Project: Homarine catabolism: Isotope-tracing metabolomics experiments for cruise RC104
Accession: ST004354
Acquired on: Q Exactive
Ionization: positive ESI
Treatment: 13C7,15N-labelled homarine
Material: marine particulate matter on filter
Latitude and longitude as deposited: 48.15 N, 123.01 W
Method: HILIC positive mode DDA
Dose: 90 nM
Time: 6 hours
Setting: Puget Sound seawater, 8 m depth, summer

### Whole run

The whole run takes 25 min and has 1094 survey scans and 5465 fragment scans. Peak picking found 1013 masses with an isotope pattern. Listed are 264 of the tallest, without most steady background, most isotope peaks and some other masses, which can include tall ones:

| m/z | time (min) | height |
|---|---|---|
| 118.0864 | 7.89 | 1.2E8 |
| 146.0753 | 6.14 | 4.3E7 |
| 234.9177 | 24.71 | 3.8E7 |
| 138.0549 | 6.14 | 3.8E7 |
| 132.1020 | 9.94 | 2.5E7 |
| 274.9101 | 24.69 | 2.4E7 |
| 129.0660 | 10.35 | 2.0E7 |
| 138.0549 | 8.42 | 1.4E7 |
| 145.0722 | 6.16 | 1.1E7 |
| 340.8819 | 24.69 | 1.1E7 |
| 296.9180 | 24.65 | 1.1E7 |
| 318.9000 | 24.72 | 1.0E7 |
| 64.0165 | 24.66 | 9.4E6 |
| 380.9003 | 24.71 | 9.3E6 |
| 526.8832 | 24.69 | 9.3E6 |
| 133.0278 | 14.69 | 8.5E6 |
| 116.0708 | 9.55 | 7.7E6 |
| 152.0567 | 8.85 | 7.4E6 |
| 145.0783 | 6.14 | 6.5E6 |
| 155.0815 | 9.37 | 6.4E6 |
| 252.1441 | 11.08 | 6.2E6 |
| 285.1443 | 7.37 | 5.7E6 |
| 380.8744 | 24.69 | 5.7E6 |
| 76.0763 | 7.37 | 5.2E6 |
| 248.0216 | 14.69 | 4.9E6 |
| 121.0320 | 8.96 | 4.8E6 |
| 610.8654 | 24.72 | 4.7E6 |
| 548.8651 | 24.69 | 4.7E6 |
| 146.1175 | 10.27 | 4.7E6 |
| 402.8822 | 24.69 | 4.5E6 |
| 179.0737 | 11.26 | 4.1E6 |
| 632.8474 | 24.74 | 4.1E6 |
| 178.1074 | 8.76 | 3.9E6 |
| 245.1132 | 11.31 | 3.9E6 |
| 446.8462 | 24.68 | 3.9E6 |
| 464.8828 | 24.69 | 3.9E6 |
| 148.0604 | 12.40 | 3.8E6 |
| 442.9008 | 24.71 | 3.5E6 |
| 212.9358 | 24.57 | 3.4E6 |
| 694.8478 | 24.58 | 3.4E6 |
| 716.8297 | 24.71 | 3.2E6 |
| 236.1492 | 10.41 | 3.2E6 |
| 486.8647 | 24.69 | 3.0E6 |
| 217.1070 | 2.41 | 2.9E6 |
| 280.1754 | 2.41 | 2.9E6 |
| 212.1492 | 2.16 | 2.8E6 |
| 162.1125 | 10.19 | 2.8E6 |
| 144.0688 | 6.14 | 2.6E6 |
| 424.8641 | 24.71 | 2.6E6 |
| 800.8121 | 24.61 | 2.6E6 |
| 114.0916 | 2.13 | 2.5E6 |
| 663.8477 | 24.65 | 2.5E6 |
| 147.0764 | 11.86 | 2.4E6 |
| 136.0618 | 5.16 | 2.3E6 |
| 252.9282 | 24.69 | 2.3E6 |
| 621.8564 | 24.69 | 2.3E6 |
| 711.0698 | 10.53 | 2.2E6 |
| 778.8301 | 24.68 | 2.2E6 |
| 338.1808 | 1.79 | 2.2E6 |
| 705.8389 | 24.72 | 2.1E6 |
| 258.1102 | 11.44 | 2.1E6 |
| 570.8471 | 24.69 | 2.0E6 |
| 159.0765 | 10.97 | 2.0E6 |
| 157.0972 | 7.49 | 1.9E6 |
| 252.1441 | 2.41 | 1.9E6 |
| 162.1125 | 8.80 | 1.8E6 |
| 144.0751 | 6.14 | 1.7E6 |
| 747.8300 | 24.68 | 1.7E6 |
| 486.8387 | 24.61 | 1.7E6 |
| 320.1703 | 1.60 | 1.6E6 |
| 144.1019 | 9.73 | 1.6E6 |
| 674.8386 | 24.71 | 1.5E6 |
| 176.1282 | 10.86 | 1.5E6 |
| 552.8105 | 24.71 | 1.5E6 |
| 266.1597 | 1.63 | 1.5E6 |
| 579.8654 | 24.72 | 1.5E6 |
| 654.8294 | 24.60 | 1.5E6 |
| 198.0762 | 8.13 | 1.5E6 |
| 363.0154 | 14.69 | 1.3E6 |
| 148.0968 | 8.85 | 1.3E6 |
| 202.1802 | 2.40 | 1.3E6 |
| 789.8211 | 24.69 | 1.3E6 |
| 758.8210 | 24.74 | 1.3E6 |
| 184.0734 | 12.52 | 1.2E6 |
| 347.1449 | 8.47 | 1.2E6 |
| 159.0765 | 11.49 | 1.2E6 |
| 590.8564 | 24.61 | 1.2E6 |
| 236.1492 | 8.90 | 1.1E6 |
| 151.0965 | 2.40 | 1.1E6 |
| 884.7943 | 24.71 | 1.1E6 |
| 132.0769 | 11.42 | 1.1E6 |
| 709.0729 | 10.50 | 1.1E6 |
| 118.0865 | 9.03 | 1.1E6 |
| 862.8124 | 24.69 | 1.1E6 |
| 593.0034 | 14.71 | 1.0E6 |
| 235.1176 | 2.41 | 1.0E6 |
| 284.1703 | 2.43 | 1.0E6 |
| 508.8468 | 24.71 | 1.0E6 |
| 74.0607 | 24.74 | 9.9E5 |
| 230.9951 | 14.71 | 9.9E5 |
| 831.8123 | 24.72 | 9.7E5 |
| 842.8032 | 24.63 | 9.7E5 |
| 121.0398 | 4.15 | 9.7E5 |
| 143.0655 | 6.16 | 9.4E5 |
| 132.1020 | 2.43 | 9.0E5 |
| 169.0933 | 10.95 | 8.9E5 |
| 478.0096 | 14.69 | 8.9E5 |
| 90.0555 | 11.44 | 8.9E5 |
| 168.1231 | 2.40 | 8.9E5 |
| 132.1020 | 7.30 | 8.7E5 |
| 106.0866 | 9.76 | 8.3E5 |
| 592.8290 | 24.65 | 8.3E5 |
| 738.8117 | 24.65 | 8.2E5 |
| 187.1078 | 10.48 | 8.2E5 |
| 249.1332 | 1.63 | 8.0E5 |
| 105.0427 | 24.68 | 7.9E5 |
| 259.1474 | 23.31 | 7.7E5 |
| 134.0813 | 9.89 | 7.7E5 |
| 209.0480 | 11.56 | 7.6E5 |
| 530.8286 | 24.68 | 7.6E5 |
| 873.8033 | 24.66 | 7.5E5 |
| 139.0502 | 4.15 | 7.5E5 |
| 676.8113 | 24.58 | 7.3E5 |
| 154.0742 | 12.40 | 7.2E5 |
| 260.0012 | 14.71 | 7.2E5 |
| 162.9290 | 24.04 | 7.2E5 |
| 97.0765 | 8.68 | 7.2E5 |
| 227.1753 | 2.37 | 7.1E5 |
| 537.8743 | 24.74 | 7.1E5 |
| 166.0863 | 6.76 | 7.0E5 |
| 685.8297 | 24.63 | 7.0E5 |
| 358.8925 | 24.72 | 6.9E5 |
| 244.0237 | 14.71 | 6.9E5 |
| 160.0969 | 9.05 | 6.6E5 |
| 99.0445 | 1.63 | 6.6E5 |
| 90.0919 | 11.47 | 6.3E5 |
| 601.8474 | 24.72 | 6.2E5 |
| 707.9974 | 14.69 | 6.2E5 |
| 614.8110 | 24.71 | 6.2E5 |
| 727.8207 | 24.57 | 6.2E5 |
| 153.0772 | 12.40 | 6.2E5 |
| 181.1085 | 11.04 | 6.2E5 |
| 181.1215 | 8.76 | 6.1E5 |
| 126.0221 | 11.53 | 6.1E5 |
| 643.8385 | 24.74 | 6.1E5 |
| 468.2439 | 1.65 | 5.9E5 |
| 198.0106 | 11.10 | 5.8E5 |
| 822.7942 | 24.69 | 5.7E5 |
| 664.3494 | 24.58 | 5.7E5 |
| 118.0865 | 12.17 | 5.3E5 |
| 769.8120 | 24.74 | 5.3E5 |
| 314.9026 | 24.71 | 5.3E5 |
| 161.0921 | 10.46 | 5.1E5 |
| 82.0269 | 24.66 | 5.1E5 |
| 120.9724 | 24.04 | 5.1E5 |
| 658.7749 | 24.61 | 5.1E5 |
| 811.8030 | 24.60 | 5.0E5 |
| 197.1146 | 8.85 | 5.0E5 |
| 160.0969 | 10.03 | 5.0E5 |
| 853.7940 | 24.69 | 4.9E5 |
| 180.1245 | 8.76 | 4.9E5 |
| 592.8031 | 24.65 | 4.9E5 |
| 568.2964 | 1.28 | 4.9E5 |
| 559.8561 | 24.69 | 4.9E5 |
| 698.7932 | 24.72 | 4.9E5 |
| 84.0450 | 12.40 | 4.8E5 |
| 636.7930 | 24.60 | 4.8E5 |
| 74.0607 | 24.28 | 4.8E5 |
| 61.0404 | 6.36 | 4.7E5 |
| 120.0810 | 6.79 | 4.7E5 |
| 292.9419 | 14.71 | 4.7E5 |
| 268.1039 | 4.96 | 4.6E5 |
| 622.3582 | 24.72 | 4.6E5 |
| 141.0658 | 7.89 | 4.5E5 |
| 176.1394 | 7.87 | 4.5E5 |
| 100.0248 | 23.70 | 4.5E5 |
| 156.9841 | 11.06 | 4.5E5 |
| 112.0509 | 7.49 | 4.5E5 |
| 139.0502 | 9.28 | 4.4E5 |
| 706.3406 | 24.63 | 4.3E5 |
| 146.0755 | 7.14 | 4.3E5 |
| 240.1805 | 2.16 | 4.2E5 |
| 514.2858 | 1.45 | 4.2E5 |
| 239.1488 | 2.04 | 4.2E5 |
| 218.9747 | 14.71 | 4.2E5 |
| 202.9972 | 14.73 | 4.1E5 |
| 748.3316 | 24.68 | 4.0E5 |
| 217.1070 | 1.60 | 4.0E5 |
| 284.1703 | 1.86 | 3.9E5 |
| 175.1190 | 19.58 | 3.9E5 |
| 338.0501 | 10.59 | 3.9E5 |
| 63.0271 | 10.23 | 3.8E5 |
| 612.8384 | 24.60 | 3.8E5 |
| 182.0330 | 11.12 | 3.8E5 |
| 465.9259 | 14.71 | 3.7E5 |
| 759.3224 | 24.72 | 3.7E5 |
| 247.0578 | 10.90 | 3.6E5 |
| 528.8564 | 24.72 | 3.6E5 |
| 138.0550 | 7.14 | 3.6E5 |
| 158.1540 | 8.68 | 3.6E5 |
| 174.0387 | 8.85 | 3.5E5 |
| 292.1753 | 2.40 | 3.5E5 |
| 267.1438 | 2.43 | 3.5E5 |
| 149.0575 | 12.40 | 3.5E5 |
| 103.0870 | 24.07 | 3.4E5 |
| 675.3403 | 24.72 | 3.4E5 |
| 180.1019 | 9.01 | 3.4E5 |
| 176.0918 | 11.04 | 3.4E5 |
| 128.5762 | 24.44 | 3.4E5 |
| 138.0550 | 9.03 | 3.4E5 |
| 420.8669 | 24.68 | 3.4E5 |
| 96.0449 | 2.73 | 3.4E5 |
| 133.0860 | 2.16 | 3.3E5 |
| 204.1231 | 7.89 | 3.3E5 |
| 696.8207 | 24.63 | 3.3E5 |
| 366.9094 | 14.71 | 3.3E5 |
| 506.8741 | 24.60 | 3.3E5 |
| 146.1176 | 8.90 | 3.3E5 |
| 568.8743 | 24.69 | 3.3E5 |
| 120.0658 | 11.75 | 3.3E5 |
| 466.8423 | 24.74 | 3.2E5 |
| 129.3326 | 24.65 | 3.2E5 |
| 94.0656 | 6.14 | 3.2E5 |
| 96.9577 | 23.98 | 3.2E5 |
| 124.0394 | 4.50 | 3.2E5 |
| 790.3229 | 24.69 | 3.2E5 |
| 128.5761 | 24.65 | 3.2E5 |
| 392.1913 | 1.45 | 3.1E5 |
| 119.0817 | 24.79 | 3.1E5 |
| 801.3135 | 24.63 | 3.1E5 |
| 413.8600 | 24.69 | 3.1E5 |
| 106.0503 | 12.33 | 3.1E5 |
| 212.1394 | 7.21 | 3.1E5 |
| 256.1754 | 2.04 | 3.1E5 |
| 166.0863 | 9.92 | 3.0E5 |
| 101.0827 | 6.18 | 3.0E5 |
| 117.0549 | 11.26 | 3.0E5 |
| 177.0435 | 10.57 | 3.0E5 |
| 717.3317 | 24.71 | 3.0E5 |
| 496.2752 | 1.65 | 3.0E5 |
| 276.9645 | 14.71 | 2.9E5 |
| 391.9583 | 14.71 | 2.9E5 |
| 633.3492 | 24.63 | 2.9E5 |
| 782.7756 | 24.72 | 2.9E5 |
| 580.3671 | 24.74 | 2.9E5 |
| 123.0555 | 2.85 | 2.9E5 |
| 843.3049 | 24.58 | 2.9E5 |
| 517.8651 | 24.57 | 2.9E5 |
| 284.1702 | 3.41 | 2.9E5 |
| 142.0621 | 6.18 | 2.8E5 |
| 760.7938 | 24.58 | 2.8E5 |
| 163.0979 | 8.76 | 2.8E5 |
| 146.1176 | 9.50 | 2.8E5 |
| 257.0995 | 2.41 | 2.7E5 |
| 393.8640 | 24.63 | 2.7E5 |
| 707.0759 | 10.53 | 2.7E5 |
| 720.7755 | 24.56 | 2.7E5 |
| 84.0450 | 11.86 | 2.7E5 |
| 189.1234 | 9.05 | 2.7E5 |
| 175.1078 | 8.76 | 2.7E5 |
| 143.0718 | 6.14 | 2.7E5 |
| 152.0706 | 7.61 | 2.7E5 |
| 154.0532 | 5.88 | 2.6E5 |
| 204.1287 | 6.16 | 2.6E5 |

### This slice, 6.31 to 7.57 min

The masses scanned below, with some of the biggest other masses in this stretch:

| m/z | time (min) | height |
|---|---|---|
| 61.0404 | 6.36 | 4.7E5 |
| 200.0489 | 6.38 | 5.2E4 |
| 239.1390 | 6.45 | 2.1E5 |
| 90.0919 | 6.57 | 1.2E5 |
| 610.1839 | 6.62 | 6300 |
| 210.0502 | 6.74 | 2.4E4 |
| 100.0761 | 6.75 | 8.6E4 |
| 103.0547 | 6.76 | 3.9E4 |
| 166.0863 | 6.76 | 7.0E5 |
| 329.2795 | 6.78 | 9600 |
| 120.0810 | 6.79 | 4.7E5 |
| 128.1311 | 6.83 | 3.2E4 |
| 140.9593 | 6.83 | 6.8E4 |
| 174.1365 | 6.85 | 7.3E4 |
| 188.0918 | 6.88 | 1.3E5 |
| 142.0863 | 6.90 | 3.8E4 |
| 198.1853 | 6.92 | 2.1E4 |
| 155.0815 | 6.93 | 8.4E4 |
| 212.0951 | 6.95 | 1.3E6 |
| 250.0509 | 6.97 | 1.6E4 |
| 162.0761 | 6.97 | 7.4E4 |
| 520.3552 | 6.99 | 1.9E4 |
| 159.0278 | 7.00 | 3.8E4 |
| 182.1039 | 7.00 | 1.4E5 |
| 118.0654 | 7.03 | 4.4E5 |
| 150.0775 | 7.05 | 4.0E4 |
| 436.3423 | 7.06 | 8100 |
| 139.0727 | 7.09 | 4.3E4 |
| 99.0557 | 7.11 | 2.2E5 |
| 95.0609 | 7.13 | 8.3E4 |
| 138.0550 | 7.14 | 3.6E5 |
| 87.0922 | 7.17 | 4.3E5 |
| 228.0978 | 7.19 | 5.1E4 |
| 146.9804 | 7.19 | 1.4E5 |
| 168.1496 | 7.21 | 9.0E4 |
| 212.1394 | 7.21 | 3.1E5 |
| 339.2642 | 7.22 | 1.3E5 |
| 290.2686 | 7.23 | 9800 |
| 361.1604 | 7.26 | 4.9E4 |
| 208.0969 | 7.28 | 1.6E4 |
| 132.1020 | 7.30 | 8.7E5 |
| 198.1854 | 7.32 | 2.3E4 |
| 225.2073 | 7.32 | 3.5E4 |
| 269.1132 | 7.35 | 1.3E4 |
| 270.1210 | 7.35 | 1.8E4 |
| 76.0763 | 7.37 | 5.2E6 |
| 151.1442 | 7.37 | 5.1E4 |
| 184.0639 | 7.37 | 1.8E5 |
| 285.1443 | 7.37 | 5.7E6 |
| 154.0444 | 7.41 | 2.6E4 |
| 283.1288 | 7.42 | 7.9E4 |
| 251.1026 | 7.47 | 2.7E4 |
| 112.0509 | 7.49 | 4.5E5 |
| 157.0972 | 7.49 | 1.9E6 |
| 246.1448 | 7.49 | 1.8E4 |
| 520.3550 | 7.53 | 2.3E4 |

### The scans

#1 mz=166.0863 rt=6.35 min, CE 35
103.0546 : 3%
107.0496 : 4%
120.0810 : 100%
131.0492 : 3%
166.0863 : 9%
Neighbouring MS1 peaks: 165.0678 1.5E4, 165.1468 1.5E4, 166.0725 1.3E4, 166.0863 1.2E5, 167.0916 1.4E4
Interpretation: Putatively Phenylalanine (C9H11NO2, [M+H]+): NC(Cc1ccccc1)C(=O)O A positional isomer or stereoisomer could give the same spectrum. Compound class: Carboxylic acids and derivatives.
Annotated peaks: 166.0863 precursor | 131.0492 C9H7O+ | 120.0810 C8H10N+ | 107.0496 C7H7O+ | 103.0546 C8H7+

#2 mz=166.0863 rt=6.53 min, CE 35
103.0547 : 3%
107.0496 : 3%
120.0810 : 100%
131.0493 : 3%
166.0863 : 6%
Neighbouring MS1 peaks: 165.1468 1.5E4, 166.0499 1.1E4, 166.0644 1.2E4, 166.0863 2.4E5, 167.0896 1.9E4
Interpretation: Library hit: Phenylalanine; C9H11NO2; [M+H]+; NC(Cc1ccccc1)C(=O)O. Belongs to Organic acids and derivatives > Carboxylic acids and derivatives.
Annotated peaks: 166.0863 precursor | 131.0493 C9H7O+ | 120.0810 C8H10N+ | 107.0496 C7H7O+ | 103.0547 C8H7+

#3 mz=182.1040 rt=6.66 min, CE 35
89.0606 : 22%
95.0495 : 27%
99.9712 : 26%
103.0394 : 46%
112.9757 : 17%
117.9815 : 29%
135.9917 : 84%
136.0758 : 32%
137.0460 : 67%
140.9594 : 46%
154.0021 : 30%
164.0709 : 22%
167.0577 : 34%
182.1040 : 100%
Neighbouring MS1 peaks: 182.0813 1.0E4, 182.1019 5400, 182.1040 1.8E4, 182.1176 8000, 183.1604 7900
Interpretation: Precursor loses C2H7N to 137.0460. Low-mass fragments fit 137.0460 C5H5N4O+, 136.0758 C8H10NO+. No confident formula. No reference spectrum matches. The spectrum may be mixed.

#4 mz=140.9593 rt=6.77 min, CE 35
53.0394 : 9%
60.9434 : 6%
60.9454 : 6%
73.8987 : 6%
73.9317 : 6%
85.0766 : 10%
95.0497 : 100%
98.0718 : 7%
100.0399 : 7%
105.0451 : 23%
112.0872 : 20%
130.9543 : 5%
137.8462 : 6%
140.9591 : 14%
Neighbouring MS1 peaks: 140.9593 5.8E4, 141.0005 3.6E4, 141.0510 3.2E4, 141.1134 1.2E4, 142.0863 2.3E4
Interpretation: No confident formula. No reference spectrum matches. The spectrum may be mixed.

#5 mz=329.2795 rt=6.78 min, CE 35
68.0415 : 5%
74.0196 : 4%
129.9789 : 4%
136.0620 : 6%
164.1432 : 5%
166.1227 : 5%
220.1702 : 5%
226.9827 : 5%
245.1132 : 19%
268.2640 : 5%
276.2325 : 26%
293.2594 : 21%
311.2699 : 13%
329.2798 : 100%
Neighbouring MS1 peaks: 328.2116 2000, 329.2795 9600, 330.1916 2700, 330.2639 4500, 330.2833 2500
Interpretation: Composition C18H37N2O3+; not identified further. This scan alone may not settle the call.
Annotated peaks: 329.2798 precursor | 311.2699 C18H35N2O2+ | 293.2594 C18H33N2O+ | 276.2325 C18H30NO+ | 268.2640 C17H34NO+ | 166.1227 C10H16NO+ | 164.1432 C11H18N+

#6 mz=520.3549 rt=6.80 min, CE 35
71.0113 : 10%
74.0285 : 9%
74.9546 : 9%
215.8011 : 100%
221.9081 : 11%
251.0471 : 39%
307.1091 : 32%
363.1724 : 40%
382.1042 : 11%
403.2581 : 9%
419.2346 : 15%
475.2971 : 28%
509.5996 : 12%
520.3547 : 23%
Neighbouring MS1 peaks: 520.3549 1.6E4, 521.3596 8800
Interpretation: Best ion formula, uncertain: C30H51NO4P+. This scan alone may not settle the call.

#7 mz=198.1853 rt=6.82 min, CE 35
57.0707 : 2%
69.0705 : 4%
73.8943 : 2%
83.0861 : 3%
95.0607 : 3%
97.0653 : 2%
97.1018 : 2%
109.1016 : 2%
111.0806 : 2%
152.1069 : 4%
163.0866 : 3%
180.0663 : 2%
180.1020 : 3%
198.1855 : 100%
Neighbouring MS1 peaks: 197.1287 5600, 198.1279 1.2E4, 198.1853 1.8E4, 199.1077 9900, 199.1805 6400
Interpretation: Composition C12H24NO+; not identified further. The spectrum may be mixed.

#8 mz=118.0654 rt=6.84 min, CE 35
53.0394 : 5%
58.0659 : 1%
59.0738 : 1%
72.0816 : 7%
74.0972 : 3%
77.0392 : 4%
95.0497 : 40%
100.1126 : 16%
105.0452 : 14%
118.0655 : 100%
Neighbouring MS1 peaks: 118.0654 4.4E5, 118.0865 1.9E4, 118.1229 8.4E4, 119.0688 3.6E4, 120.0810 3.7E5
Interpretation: Composition C8H8N+; not identified further.

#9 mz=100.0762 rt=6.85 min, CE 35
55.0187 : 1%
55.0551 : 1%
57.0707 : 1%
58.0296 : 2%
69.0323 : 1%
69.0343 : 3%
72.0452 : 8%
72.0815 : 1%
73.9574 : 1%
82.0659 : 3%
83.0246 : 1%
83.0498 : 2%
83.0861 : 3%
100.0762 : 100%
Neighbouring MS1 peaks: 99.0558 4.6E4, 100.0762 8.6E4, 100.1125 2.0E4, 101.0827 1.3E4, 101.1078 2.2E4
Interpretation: C5H10NO+; most likely C5H9NO as [M+H]+. No structure assigned.
Chance of each structure for C5H9NO [M+H]+: 0.16 Butyl isocyanate, CCCCN=C=O | 0.07 4-ethylazetidin-2-one, CCC1CC(=O)N1 | 0.77 not listed
Annotated peaks: 100.0762 precursor | 83.0498 C5H7O+ | 82.0659 C5H8N+ | 72.0815 C4H10N+ | 72.0452 C3H6NO+ | 69.0343 C4H5O+ | 58.0296 C2H4NO+ | 57.0707 C4H9+ | 55.0551 C4H7+ | 55.0187 C3H3O+

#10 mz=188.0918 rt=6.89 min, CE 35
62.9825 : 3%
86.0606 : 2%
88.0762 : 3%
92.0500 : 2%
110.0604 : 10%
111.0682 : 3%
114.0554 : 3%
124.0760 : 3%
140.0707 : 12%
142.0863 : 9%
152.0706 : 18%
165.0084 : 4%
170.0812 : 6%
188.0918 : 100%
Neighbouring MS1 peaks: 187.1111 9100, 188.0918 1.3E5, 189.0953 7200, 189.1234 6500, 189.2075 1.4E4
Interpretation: C8H14NO4+; most likely C8H13NO4 as [M+H]+. No structure assigned.
Chance of each structure for C8H13NO4 [M+H]+: 0.48 COC1=C(N)CC(O)(CO)CC1=O | 0.52 not listed
Annotated peaks: 188.0918 precursor | 170.0812 C8H12NO3+ | 152.0706 C8H10NO2+ | 142.0863 C7H12NO2+ | 140.0707 C7H10NO2+ | 124.0760 C7H10NO+ | 114.0554 C5H8NO2+ | 110.0604 C6H8NO+ | 92.0500 C6H6N+ | 88.0762 C4H10NO+ | 86.0606 C4H8NO+

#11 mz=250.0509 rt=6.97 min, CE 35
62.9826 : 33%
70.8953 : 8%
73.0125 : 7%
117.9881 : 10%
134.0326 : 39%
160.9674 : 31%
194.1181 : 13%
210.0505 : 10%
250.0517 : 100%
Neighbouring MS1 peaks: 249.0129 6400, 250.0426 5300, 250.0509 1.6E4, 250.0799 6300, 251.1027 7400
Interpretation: Likely inorganic or metal-containing ion.

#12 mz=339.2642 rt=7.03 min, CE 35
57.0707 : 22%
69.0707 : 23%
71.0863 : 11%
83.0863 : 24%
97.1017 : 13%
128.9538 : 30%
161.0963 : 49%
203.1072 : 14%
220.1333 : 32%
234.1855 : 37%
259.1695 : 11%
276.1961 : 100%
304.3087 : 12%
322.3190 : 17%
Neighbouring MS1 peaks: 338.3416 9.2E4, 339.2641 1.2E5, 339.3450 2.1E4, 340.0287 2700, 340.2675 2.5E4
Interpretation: Candidate ion formulas, none certain: C19H35N2O3+, score 0.63. The first would be C19H34N2O3 as [M+H]+. Under C19H35N2O3+: assigned product ions: 276.1961 C17H26NO2+, 234.1855 C15H24NO+, 161.0963 C11H13O+, 97.1017 C7H13+, 83.0863 C6H11+, 71.0863 C5H11+, 69.0707 C5H9+, 57.0707 C4H9+. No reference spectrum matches.

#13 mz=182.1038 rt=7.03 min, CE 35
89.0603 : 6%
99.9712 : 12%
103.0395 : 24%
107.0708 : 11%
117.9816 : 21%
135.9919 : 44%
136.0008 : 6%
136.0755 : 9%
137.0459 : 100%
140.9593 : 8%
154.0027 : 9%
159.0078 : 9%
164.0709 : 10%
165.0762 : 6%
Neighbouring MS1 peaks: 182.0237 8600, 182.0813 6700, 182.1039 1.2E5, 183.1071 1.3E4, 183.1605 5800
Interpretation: Best ion formula, uncertain: C7H12N5O+. This scan alone may not settle the call.

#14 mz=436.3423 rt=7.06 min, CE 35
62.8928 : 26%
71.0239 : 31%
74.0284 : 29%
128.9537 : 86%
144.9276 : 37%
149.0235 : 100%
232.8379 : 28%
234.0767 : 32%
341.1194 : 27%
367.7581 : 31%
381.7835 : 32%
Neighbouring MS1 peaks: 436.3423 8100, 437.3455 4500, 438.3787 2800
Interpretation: Best ion formula, uncertain: C26H46NO4+. Much of the strong signal is not assigned to this ion.

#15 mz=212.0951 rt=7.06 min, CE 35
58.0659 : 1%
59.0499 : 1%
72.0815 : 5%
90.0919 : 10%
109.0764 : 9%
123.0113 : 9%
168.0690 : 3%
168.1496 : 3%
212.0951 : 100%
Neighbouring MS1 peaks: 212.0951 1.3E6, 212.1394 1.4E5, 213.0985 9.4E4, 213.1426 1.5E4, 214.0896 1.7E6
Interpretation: Best ion formula, uncertain: C7H18NO4S+. Likely class: Organic sulfonic acids and derivatives.
Chance of each structure for C7H17NO4S [M+H]+: 0.48 C[N+](C)(CCO)CCCS(=O)(=O)[O-] | 0.52 not listed
Annotated peaks: 212.0951 precursor | 168.0690 C5H14NO3S+ | 123.0113 C3H7O3S+ | 90.0919 C4H12NO+ | 72.0815 C4H10N+ | 59.0499 C3H7O+ | 58.0659 C3H8N+

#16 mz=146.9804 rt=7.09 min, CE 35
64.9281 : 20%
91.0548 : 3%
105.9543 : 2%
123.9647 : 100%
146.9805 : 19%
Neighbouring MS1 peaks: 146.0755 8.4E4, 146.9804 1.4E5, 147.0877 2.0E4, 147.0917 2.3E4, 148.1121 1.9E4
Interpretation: Reads as magnesium adduct ion (MgC2H4N2O2Cl+).

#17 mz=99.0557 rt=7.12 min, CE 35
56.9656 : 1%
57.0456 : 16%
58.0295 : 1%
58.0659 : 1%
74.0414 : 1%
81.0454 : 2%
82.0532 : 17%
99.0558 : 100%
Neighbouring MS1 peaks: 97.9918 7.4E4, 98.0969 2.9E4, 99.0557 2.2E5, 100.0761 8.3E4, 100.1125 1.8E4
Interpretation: Best ion formula, uncertain: C4H7N2O+.
Annotated peaks: 99.0558 precursor | 81.0454 C4H5N2+ | 58.0295 C2H4NO+ | 57.0456 C2H5N2+

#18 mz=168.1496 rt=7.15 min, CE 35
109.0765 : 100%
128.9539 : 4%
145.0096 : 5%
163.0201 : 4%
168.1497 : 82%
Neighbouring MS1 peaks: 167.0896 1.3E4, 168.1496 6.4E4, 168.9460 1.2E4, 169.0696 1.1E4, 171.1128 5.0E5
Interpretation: C9H18N3+; most likely C9H17N3 as [M+H]+. No structure assigned.
Chance of each structure for C9H17N3 [M+H]+: 0.07 N-[2-(1H-imidazol-5-yl)ethyl]-N-methylpropan-2-amine, CC(C)N(C)CCc1cnc[nH]1 | 0.06 N-[2-(1H-imidazol-5-yl)ethyl]-N-methylpropan-1-amine, CCCN(C)CCc1cnc[nH]1 | 0.87 not listed
Annotated peaks: 168.1497 precursor | 109.0765 C6H9N2+

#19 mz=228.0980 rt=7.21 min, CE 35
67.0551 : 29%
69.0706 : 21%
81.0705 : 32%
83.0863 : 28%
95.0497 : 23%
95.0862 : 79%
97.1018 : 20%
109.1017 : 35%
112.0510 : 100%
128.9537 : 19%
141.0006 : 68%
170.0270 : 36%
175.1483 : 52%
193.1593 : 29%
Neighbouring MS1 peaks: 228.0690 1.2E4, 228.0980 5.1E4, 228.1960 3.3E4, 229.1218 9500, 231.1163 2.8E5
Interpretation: Tentatively Deoxycytidine, N=c1ccn(C2CC(O)C(CO)O2)c(O)n1 or a related isomer (C9H13N3O4, [M+H]+). The spectrum may be mixed.
Chance of each structure for C9H13N3O4 [M+H]+: 0.35 Deoxycytidine, N=c1ccn(C2CC(O)C(CO)O2)c(O)n1 | 0.04 CC1OC(n2ccc(N)nc2=O)C(O)C1O | 0.03 Pentopyranine-C, N=c1ccn(C2OCC(O)CC2O)c(O)n1 | 0.58 not listed
Annotated peaks: 112.0510 C4H6N3O+ | 109.1017 C8H13+ | 97.1018 C7H13+ | 95.0862 C7H11+ | 95.0497 C6H7O+ | 83.0863 C6H11+ | 81.0705 C6H9+ | 69.0706 C5H9+ | 67.0551 C5H7+

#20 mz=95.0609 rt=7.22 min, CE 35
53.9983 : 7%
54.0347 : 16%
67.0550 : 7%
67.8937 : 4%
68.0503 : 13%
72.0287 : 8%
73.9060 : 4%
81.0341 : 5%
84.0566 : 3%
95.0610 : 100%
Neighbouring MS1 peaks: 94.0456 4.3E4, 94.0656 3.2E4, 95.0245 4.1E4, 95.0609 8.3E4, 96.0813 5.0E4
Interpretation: Precursor loses HCN to 68.0503. No confident formula. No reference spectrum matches.

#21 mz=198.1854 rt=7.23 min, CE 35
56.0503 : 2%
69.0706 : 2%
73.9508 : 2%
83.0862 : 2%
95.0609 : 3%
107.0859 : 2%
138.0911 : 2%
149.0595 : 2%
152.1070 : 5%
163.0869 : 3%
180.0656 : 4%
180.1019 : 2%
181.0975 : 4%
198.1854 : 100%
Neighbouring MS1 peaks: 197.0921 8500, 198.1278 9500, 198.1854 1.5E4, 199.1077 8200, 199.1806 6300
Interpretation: Composition C12H24NO+; not identified further. This scan alone may not settle the call. The spectrum may be mixed.

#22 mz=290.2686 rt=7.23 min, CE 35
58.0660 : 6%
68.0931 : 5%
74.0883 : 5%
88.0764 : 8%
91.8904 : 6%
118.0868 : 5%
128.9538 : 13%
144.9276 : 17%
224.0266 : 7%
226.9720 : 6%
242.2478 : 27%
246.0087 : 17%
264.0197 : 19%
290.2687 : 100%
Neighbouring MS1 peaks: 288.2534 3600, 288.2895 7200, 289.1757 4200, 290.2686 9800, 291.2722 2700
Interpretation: Best ion formula, uncertain: C16H36NO3+. This scan alone may not settle the call.

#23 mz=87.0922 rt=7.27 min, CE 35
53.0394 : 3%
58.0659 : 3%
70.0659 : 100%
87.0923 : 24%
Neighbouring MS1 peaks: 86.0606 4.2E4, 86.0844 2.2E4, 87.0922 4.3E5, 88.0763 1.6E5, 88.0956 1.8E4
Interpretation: C4H11N2+; most likely C4H10N2 as [M+H]+. No structure assigned.
Annotated peaks: 87.0923 precursor | 70.0659 C4H8N+

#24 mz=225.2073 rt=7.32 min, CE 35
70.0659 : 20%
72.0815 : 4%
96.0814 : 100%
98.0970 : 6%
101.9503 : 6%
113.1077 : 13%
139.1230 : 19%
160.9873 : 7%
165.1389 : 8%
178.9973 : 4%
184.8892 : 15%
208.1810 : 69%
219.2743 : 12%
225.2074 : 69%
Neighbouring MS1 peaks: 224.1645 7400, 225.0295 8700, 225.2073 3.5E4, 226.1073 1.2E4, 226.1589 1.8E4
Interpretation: C12H25N4+; most likely C12H24N4 as [M+H]+. No structure assigned.
Chance of each structure for C12H24N4 [M+H]+: 0.14 CC1CC2NC(C)NC3NC(C)CC(N1)C23 | 0.10 5,12-dimethyl-1,4,8,11-tetrazacyclotetradeca-4,11-diene, CC1=NCCNCCC(C)=NCCNCC1 | 0.04 CC1CC2NC(C)CC3NC(C)CC(N1)N32 | 0.72 not listed
Annotated peaks: 225.2074 precursor | 208.1810 C12H22N3+ | 165.1389 C10H17N2+ | 139.1230 C8H15N2+ | 113.1077 C6H13N2+ | 98.0970 C6H12N+ | 96.0814 C6H10N+ | 72.0815 C4H10N+ | 70.0659 C4H8N+

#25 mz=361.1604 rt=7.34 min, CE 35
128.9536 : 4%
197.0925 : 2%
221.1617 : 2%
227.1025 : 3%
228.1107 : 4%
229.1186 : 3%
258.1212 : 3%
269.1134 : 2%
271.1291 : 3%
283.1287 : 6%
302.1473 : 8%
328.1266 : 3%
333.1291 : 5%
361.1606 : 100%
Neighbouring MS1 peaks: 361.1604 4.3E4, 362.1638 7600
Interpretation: Best ion formula, uncertain: C15H25N2O8+.
Chance of each structure for C15H24N2O8 [M+H]+: 0.15 COC1=C(NC=C(O)CO)CC(O)(CO)CC1=NC(C(=O)O)C(C)O (in silico) | 0.85 not listed
Annotated peaks: 361.1606 precursor | 328.1266 C14H20N2O7+• | 302.1473 C13H22N2O6+• | 271.1291 C12H19N2O5+ | 269.1134 C12H17N2O5+ | 258.1212 C11H18N2O5+• | 229.1186 C10H17N2O4+ | 228.1107 C10H16N2O4+• | 227.1025 C10H15N2O4+ | 197.0925 C9H13N2O3+

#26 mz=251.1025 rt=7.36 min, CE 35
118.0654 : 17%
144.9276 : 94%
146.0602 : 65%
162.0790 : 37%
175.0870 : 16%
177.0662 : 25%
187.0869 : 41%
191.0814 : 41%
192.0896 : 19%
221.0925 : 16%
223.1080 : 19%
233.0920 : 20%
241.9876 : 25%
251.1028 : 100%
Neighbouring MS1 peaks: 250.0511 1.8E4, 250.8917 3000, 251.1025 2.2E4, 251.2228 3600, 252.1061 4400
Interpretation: Composition C12H15N2O4+; not identified further.
Annotated peaks: 251.1028 precursor | 233.0920 C12H13N2O3+ | 223.1080 C11H15N2O3+ | 221.0925 C11H13N2O3+ | 192.0896 C10H12N2O2+• | 191.0814 C10H11N2O2+ | 187.0869 C11H11N2O+ | 177.0662 C9H9N2O2+ | 175.0870 C10H11N2O+ | 162.0790 C9H10N2O+• | 146.0602 C9H8NO+ | 118.0654 C8H8N+

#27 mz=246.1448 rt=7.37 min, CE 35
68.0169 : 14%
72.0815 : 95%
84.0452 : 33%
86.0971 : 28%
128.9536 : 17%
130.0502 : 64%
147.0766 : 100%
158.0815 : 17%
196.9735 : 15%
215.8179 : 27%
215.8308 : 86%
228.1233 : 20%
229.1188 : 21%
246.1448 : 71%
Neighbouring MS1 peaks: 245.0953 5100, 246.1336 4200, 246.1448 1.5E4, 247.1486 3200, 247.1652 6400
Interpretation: Best ion formula, uncertain: C10H20N3O4+. Likely class: Carboxylic acids and derivatives.
Chance of each structure for C10H19N3O4 [M+H]+: 0.19 H-Val-Gln-OH, CC(C)C(N)C(=O)NC(CCC(N)=O)C(=O)O | 0.05 5-amino-2-(2-aminopentanoylamino)-5-oxopentanoic acid, CCCC(N)C(=O)NC(CCC(N)=O)C(=O)O (in silico) | 0.03 CCCC(N)C(=O)NC(CCC(=O)O)C(N)=O (in silico) | 0.73 not listed
Annotated peaks: 246.1448 precursor | 229.1188 C10H17N2O4+ | 158.0815 C7H12NO3+ | 147.0766 C5H11N2O3+ | 130.0502 C5H8NO3+ | 86.0971 C5H12N+ | 84.0452 C4H6NO+ | 72.0815 C4H10N+

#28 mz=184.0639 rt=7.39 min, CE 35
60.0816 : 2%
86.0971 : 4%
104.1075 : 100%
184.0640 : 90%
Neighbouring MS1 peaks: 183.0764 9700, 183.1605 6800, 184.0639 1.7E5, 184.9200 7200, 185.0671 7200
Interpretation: Composition C5H14NO4S+; not identified further. Likely class: Organic sulfuric acids and derivatives.
Annotated peaks: 184.0640 precursor | 104.1075 C5H14NO+

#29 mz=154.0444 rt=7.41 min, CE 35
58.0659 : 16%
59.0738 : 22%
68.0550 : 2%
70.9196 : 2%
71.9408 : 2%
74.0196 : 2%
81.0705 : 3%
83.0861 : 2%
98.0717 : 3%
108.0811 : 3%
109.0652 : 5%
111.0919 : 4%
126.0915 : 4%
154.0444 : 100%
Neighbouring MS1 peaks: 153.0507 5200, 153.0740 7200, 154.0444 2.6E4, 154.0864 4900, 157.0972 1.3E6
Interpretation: Low-mass fragments fit 109.0652 C7H9O+, 81.0705 C6H9+. No confident formula. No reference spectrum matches.

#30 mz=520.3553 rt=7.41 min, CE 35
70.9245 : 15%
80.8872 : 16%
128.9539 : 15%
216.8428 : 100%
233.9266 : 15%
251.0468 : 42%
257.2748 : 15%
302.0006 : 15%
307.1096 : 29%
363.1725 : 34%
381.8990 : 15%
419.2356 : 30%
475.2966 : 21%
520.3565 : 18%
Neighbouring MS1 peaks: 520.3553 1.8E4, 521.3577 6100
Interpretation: Best ion formula, uncertain: C30H51NO4P+. This scan alone may not settle the call. Much of the strong signal is not assigned to this ion.

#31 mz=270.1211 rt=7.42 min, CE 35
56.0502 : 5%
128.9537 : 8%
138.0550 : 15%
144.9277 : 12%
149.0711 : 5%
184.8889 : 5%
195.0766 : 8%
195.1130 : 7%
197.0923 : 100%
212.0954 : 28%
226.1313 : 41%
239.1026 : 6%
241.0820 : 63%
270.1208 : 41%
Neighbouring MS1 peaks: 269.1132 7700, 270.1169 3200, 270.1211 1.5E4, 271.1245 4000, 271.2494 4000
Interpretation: Precursor loses CO2 to 226.1313. Low-mass fragments fit 138.0550 C7H8NO2+. No confident formula. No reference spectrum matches.

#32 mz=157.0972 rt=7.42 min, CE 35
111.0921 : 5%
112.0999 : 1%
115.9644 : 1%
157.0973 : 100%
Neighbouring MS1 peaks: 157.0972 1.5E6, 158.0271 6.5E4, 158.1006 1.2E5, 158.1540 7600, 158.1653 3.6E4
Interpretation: C7H13N2O2+; most likely C7H12N2O2 as [M+H]+. No structure assigned.
Chance of each structure for C7H12N2O2 [M+H]+: 0.09 2-ethyl-1,4,5,6-tetrahydropyrimidine-6-carboxylic acid, CCC1=NCCC(C(=O)O)N1 | 0.07 4-Homoectoine, CC1=NCCCC(C(=O)O)N1 | 0.05 2-(3,4-dihydro-2H-pyrrol-5-ylamino)propanoic acid, CC(NC1=NCCC1)C(=O)O | 0.79 not listed
Annotated peaks: 157.0973 precursor | 111.0921 C6H11N2+

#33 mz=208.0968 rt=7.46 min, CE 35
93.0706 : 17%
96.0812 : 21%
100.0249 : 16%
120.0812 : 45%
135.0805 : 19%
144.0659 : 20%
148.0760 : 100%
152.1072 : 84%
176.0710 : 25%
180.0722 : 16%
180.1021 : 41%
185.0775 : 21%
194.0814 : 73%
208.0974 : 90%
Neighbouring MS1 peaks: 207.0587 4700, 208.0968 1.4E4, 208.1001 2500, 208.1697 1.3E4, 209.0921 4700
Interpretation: Composition C11H14NO3+; not identified further.
Annotated peaks: 208.0974 precursor | 194.0814 C10H12NO3+ | 180.1021 C10H14NO2+ | 176.0710 C10H10NO2+ | 152.1072 C9H14NO+ | 148.0760 C9H10NO+ | 144.0659 C6H10NO3+ | 135.0805 C9H11O+ | 120.0812 C8H10N+ | 96.0812 C6H10N+ | 93.0706 C7H9+

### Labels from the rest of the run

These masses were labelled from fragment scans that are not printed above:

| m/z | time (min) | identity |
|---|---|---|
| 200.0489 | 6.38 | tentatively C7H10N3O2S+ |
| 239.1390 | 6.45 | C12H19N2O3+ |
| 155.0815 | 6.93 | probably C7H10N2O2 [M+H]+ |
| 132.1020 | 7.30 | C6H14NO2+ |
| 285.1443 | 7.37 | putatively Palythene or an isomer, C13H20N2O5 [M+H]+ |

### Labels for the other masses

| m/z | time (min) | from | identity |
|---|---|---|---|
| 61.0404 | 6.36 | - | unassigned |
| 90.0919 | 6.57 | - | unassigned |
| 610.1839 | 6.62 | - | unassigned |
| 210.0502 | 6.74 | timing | probably [M+2Na-H]+ of the molecule that gives 166.0863 (putatively Phenylalanine) |
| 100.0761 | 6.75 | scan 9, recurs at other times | probably C5H9NO [M+H]+ (perhaps background, or a peak's tail) |
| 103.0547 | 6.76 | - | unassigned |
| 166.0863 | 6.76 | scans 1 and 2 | putatively Phenylalanine, C9H11NO2 [M+H]+ |
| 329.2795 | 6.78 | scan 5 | probably C18H37N2O3+ |
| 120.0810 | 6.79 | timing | probably an in-source fragment of the molecule that gives 166.0863 (putatively Phenylalanine) |
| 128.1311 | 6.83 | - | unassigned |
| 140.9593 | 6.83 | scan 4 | unassigned |
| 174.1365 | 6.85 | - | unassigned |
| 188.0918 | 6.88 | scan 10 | probably C8H13NO4 [M+H]+ |
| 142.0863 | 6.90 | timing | probably an in-source fragment of the molecule that gives 188.0918 (C8H13NO4) |
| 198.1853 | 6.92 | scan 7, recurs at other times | probably C12H24NO+ (the spectrum may be mixed) (perhaps background, or a peak's tail) |
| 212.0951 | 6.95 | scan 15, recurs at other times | tentatively C7H18NO4S+ (perhaps background, or a peak's tail) |
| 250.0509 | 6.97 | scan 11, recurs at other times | probably an inorganic or metal-containing ion (perhaps background, or a peak's tail) |
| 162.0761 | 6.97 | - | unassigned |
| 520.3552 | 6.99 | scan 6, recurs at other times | tentatively C30H51NO4P+ (perhaps background, or a peak's tail) |
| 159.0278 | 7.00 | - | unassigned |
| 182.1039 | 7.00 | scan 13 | tentatively C7H12N5O+ |
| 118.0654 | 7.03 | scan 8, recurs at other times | probably C8H8N+ (perhaps background, or a peak's tail) |
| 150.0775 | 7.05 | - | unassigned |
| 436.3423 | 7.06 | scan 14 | tentatively C26H46NO4+ (the spectrum may be mixed) |
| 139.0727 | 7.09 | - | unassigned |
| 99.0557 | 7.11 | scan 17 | tentatively C4H7N2O+ |
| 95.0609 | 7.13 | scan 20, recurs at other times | unassigned (perhaps background, or a peak's tail) |
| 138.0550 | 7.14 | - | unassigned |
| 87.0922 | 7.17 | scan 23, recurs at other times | probably C4H10N2 [M+H]+ (perhaps background, or a peak's tail) |
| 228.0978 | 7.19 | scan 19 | tentatively Deoxycytidine or an isomer, C9H13N3O4 [M+H]+ (the spectrum may be mixed) |
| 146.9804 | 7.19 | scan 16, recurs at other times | probably a magnesium adduct ion (perhaps background, or a peak's tail) |
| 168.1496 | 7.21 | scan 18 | probably C9H17N3 [M+H]+ |
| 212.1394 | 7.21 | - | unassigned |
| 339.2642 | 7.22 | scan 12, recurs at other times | unassigned (perhaps background, or a peak's tail) |
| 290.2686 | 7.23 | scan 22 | tentatively C16H36NO3+ |
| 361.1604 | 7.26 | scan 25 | tentatively C15H25N2O8+ |
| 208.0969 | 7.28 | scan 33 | C11H14NO3+ |
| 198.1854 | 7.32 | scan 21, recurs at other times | probably C12H24NO+ (the spectrum may be mixed) (perhaps background, or a peak's tail) |
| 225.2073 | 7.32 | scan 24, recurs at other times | probably C12H24N4 [M+H]+ (perhaps background, or a peak's tail) |
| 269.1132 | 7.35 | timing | probably an in-source fragment of the molecule that gives 361.1604 (tentatively C15H25N2O8+) |
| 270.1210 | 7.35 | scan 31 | unassigned |
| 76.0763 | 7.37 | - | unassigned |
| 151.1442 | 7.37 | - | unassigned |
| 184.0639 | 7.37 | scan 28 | C5H14NO4S+ |
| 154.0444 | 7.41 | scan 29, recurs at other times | unassigned (perhaps background, or a peak's tail) |
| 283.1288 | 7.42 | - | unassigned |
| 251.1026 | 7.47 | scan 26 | C12H15N2O4+ |
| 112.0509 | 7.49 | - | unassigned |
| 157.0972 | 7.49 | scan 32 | probably C7H12N2O2 [M+H]+ |
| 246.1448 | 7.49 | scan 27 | tentatively C10H20N3O4+ |
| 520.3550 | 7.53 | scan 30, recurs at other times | tentatively C30H51NO4P+ (the spectrum may be mixed) (perhaps background, or a peak's tail) |

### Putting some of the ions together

- At 6.76 min, 3 masses probably come from one molecule, putatively Phenylalanine (C9H11NO2): 166.0863 [M+H]+, 210.0502 [M+2Na-H]+ and 120.0810 fragment.
- At 6.88 min, 2 masses probably come from one molecule, C8H13NO4: 188.0918 [M+H]+ and 142.0863 fragment.